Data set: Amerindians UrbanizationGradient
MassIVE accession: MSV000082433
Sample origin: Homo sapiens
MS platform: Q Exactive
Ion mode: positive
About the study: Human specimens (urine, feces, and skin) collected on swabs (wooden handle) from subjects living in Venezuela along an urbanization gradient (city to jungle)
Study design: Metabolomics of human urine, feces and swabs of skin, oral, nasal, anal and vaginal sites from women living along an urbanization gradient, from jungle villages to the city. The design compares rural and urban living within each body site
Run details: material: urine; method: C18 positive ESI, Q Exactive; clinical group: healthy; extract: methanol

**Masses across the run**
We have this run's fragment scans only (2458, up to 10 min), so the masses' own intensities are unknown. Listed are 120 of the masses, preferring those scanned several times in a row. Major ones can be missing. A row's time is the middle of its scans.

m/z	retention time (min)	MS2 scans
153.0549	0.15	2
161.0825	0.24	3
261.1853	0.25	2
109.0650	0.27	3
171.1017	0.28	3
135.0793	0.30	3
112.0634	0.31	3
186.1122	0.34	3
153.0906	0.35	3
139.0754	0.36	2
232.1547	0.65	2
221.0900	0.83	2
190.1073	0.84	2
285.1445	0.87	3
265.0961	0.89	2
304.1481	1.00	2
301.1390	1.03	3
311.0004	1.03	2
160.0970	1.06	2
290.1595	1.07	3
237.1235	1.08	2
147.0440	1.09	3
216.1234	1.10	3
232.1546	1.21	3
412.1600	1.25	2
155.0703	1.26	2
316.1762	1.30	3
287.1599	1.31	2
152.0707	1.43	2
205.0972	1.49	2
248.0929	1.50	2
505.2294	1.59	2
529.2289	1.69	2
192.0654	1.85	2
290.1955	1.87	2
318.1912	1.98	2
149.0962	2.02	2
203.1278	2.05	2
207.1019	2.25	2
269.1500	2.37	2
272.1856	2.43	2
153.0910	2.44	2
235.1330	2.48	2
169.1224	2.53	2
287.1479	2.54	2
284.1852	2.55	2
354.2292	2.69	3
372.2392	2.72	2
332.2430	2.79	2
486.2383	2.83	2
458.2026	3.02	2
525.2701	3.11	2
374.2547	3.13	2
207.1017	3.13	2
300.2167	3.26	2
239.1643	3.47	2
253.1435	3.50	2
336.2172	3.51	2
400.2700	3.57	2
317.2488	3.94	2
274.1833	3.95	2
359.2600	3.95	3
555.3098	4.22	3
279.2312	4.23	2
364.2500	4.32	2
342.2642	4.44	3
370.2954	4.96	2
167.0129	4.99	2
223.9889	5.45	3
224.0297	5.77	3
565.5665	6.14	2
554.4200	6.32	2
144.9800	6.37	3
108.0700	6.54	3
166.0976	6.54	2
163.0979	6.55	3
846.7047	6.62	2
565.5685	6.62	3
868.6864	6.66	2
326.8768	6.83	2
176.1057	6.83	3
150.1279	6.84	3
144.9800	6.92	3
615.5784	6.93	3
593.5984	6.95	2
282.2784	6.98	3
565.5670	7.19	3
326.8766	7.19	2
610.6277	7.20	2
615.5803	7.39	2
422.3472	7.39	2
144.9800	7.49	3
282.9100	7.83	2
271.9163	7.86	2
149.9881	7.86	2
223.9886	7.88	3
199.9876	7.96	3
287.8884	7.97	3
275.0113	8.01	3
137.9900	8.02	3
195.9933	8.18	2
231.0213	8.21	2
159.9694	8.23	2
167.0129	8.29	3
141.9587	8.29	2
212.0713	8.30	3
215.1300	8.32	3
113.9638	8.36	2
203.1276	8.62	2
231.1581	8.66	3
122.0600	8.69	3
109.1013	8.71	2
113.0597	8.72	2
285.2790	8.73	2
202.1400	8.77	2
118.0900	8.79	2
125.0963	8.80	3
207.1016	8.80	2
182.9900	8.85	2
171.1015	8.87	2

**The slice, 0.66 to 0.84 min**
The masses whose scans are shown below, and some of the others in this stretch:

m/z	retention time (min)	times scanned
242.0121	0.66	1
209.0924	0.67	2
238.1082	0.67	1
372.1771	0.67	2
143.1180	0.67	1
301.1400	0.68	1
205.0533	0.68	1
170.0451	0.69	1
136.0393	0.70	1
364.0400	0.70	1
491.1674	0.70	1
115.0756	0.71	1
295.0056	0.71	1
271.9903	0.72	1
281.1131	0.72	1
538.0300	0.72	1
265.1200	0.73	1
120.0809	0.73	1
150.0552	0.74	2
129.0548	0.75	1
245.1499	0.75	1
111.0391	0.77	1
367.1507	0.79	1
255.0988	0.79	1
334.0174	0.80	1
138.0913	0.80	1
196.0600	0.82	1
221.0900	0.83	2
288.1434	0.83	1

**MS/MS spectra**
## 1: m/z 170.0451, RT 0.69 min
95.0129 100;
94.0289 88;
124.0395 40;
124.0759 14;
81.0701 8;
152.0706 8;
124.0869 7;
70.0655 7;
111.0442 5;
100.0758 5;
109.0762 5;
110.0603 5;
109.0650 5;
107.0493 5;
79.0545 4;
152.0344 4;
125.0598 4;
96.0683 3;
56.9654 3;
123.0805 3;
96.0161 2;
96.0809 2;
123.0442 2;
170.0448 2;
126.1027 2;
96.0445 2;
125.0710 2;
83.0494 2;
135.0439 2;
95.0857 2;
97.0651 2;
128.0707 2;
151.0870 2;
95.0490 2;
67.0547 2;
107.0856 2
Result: [M+H]+ of C7H7NO4; best candidate, uncertain: N-(2-furoyl)glycine, O=C(O)CNC(=O)c1ccco1. Confidence 0.58.
Fragment ions:
- 170.0448 C7H8NO4+ (precursor)
- 152.0344 C7H6NO3+
- 124.0395 C6H6NO2+
- 111.0442 C6H7O2+
- 95.0129 C5H3O2+
- 94.0289 C5H4NO+
- 79.0545 C6H7+
- 70.0655 C4H8N+
Chance of each structure for C7H7NO4 [M+H]+:
- N-(2-furoyl)glycine, O=C(O)CNC(=O)c1ccco1 (58%)
- something else (42%)

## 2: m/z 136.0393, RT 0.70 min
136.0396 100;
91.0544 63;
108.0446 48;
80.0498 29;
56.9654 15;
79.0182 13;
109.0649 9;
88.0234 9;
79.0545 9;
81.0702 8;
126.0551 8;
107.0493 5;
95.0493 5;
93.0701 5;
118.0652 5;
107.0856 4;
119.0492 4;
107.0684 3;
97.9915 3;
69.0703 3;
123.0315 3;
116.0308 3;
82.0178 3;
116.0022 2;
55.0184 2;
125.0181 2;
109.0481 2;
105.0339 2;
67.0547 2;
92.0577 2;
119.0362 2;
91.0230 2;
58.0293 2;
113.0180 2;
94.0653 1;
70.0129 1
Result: Composition C7H6NO2+; not identified further.

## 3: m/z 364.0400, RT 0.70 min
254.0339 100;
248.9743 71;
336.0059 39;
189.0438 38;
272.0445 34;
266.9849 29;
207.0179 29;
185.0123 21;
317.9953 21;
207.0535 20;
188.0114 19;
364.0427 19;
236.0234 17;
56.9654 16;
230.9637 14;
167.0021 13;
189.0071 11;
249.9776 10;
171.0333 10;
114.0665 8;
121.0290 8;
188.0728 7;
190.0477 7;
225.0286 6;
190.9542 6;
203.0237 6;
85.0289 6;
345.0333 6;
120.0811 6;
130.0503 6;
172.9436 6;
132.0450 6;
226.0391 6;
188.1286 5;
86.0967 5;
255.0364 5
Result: Fragments with one fitting formula: 130.0503 C5H8NO3+, 120.0811 C8H10N+, 86.0967 C5H12N+, 85.0289 C4H5O2+.

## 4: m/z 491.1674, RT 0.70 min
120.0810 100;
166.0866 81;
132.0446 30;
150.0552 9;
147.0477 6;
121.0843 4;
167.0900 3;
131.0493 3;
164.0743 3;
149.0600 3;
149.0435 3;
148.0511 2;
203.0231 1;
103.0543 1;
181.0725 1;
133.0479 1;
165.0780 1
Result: Fragments with one fitting formula: 120.0810 C8H10N+. Commonly read as 120.0810 (phenylalanine immonium), though other structures fit.

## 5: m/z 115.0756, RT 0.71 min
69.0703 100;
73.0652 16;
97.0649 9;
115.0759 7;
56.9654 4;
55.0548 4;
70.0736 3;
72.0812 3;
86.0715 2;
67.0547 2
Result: Likely formula C6H10O2 ([M+H]+, ion C6H11O2+). Confidence 0.95.
Fragment ions:
- 115.0759 C6H11O2+ (precursor)
- 97.0649 C6H9O+
- 73.0652 C4H9O+
- 69.0703 C5H9+

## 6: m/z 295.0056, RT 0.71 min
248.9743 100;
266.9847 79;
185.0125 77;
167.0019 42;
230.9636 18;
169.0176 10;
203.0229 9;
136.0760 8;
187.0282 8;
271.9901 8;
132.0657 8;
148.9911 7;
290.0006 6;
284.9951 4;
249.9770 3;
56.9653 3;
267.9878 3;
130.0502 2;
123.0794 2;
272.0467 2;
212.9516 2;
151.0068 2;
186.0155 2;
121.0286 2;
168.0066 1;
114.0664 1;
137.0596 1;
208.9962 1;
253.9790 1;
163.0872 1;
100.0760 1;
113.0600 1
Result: Formula candidates: C10H10Cl2FN2O3+ 0.14.

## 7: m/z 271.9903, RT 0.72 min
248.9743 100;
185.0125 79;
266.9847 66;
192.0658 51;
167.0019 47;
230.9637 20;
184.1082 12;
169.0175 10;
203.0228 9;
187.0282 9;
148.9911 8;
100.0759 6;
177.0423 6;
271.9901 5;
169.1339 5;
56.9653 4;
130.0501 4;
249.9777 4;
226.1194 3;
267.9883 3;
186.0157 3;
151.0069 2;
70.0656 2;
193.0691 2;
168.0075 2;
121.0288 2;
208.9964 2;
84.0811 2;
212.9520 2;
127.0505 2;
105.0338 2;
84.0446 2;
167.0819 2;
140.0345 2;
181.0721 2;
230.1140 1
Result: Reads as metal adduct ion. Confidence 0.60.

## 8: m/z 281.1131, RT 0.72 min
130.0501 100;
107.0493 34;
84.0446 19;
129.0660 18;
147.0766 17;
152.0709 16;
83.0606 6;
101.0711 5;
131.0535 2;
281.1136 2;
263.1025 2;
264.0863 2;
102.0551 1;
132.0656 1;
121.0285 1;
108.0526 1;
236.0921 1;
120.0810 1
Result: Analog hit: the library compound | NC(=O)CCC(NC(=O)CCc1ccccc1)C(=O)O | [M+H]+ | delta +1.9793 | +O -CH2. Likely C13H16N2O5, observed as [M+H]+.
Fragment ions:
- 281.1136 C13H17N2O5+ (precursor)
- 264.0863 C13H14NO5+
- 263.1025 C13H15N2O4+
- 152.0709 C8H10NO2+
- 147.0766 C5H11N2O3+
- 130.0501 C5H8NO3+
- 129.0660 C5H9N2O2+
- 107.0493 C7H7O+
- 102.0551 C4H8NO2+
- 101.0711 C4H9N2O+
- 84.0446 C4H6NO+
- 83.0606 C4H7N2+

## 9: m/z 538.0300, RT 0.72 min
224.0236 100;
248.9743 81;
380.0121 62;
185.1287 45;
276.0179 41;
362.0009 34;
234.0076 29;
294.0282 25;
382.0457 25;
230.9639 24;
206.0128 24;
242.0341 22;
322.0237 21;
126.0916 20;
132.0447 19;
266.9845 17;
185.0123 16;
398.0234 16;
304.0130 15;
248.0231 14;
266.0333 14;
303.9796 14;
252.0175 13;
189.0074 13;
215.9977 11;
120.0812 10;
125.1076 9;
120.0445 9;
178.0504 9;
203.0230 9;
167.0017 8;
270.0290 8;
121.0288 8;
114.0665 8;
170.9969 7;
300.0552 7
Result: Fragments with one fitting formula: 126.0916 C7H12NO+, 125.1076 C7H13N2+, 120.0812 C8H10N+.

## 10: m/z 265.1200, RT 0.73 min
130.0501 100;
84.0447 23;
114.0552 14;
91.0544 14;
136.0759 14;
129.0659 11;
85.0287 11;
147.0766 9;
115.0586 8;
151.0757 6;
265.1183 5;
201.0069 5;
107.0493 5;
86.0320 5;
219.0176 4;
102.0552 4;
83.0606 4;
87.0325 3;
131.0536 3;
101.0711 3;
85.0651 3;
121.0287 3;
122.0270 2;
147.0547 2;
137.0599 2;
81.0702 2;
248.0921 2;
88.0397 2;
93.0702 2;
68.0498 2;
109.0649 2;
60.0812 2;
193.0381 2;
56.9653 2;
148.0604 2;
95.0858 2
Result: [M+H]+ of C13H16N2O4. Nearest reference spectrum Phenylacetylglutamine, NC(=O)CCC(NC(=O)Cc1ccccc1)C(=O)O; the fit is partial, so an isomer is as likely.
Fragment ions:
- 265.1183 C13H17N2O4+ (precursor)
- 248.0921 C13H14NO4+
- 147.0766 C5H11N2O3+
- 136.0759 C8H10NO+
- 130.0501 C5H8NO3+
- 129.0659 C5H9N2O2+
- 102.0552 C4H8NO2+
- 101.0711 C4H9N2O+
- 91.0544 C7H7+
- 84.0447 C4H6NO+
- 83.0606 C4H7N2+

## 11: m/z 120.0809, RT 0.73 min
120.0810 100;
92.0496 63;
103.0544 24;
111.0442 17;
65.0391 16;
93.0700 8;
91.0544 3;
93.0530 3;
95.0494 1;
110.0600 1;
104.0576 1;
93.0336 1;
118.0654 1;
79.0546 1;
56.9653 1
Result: Composition C8H10N+; not identified further. Possibly formed in the source. Confidence 1.00.
Fragment ions:
- 120.0810 C8H10N+ (precursor)
- 103.0544 C8H7+
- 93.0700 C7H9+
- 92.0496 C6H6N+
- 91.0544 C7H7+
- 65.0391 C5H5+

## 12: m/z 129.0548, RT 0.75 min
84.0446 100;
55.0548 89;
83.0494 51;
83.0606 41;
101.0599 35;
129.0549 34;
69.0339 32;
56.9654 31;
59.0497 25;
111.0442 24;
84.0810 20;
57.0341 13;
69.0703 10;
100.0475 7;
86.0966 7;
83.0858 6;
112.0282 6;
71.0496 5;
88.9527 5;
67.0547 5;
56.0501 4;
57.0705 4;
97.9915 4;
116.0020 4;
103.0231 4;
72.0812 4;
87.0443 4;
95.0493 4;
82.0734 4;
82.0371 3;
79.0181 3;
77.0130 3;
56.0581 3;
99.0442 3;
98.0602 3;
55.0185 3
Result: Mass differences fit CO to 101.0599, CH2O2 to 83.0494, C2H4O2 to 69.0339, C2H2O3 to 55.0548. Fragments with one fitting formula: 84.0446 C4H6NO+, 83.0606 C4H7N2+, 83.0494 C5H7O+, 71.0496 C4H7O+, 69.0703 C5H9+, 69.0339 C4H5O+, 59.0497 C3H7O+, 57.0341 C3H5O+, 55.0548 C4H7+. Commonly read as 84.0446 (glutamate or glutamine fragment), though other structures fit.

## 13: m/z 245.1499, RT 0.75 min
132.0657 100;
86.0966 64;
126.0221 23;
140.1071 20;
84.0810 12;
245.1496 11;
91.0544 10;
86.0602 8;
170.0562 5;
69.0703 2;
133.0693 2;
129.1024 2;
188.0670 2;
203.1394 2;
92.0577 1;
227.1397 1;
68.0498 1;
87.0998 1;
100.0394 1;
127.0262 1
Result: [M+H]+ of C11H20N2O4; a weak lead is CC(C)CC(N)C(=O)N1CC(O)CC1C(=O)O or something close to it. Confidence 0.68.
Fragment ions:
- 245.1496 C11H21N2O4+ (precursor)
- 140.1071 C8H14NO+
- 132.0657 C5H10NO3+
- 91.0544 C7H7+
- 86.0966 C5H12N+
- 86.0602 C4H8NO+
- 84.0810 C5H10N+

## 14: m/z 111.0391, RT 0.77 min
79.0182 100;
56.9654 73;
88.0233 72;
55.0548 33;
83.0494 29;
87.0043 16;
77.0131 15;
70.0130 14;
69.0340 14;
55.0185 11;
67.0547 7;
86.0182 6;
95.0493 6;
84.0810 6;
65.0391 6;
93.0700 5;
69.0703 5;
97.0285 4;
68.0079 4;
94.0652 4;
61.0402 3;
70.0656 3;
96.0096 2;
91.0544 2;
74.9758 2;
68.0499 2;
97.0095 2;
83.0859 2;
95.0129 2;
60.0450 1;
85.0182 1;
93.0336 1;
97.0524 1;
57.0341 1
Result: Unknown.

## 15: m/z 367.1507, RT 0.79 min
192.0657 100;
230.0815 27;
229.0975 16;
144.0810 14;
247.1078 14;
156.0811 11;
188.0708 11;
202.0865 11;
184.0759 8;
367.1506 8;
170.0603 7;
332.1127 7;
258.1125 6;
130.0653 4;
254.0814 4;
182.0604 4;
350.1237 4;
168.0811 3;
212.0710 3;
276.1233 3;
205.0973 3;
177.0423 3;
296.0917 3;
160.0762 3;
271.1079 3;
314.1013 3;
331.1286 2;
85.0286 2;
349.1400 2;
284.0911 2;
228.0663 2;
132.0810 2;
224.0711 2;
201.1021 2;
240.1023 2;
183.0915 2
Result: [M+H]+ of C17H22N2O7; probably 1-beta-D-Glucopyranosyl-L-tryptophan, NC(Cc1cn(C2OC(CO)C(O)C(O)C2O)c2ccccc12)C(=O)O or a near isomer. Confidence 0.72.
Fragment ions:
- 367.1506 C17H23N2O7+ (precursor)
- 332.1127 C17H18NO6+
- 258.1125 C15H16NO3+
- 247.1078 C13H15N2O3+
- 230.0815 C13H12NO3+
- 229.0975 C13H13N2O2+
- 202.0865 C12H12NO2+
- 192.0657 C10H10NO3+
- 188.0708 C11H10NO2+
- 184.0759 C12H10NO+
- 170.0603 C11H8NO+
- 156.0811 C11H10N+
- 144.0810 C10H10N+
- 130.0653 C9H8N+

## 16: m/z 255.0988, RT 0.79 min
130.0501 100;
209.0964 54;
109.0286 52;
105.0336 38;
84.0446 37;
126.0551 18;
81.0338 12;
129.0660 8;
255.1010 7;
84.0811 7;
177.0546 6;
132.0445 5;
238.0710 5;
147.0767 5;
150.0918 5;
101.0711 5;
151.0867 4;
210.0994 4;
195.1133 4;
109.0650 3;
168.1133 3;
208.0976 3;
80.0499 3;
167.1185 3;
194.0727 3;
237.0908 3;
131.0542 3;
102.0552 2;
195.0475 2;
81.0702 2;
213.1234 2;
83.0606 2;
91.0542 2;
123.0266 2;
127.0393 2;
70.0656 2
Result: Likely formula C16H14O3 ([M+H]+, ion C16H15O3+). Confidence 0.78.
Fragment ions:
- 255.1010 C16H15O3+ (precursor)
- 209.0964 C15H13O+
- 177.0546 C10H9O3+
- 109.0286 C6H5O2+
- 105.0336 C7H5O+
- 81.0338 C5H5O+

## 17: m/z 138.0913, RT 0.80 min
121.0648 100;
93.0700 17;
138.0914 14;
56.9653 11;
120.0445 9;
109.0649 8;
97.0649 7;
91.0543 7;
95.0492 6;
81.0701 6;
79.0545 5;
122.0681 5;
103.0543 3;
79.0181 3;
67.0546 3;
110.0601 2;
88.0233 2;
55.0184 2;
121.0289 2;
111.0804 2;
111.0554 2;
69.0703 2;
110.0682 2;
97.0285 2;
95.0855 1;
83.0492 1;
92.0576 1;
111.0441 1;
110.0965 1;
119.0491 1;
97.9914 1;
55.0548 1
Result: Composition C8H12NO+; not identified further. Confidence 1.00. Class: Benzene and substituted derivatives.
Fragment ions:
- 138.0914 C8H12NO+ (precursor)
- 121.0648 C8H9O+
- 109.0649 C7H9O+
- 97.0649 C6H9O+
- 95.0492 C6H7O+
- 93.0700 C7H9+
- 91.0543 C7H7+
- 81.0701 C6H9+
- 79.0545 C6H7+

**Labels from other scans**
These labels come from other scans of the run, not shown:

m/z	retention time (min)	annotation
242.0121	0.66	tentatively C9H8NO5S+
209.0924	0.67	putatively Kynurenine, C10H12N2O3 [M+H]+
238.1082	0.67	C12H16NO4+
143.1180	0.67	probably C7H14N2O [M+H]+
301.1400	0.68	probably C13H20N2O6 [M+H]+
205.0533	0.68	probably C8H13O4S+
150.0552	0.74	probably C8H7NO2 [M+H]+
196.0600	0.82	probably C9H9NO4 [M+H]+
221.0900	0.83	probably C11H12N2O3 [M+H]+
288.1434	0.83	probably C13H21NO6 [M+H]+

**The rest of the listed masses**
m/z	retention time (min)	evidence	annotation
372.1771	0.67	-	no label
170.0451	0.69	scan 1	tentatively N-(2-furoyl)glycine, C7H7NO4 [M+H]+
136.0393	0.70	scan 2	probably C7H6NO2+
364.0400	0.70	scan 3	no label
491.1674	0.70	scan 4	no label
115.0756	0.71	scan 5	probably C6H10O2 [M+H]+
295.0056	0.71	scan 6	no label
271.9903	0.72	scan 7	probably a metal adduct ion
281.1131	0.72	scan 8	probably C13H16N2O5 [M+H]+
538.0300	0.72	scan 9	no label
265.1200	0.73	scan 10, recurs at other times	tentatively Phenylacetylglutamine or an isomer, C13H16N2O4 [M+H]+ (perhaps background, or a peak's tail)
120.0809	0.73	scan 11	C8H10N+
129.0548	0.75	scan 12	no label
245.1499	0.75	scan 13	tentatively CC(C)CC(N)C(=O)N1CC(O)CC1C(=O)O or an isomer, C11H20N2O4 [M+H]+
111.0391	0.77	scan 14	no label
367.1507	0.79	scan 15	likely 1-beta-D-Glucopyranosyl-L-tryptophan or an isomer, C17H22N2O7 [M+H]+
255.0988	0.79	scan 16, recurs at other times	probably C16H14O3 [M+H]+ (perhaps background, or a peak's tail)
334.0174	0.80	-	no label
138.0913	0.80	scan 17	C8H12NO+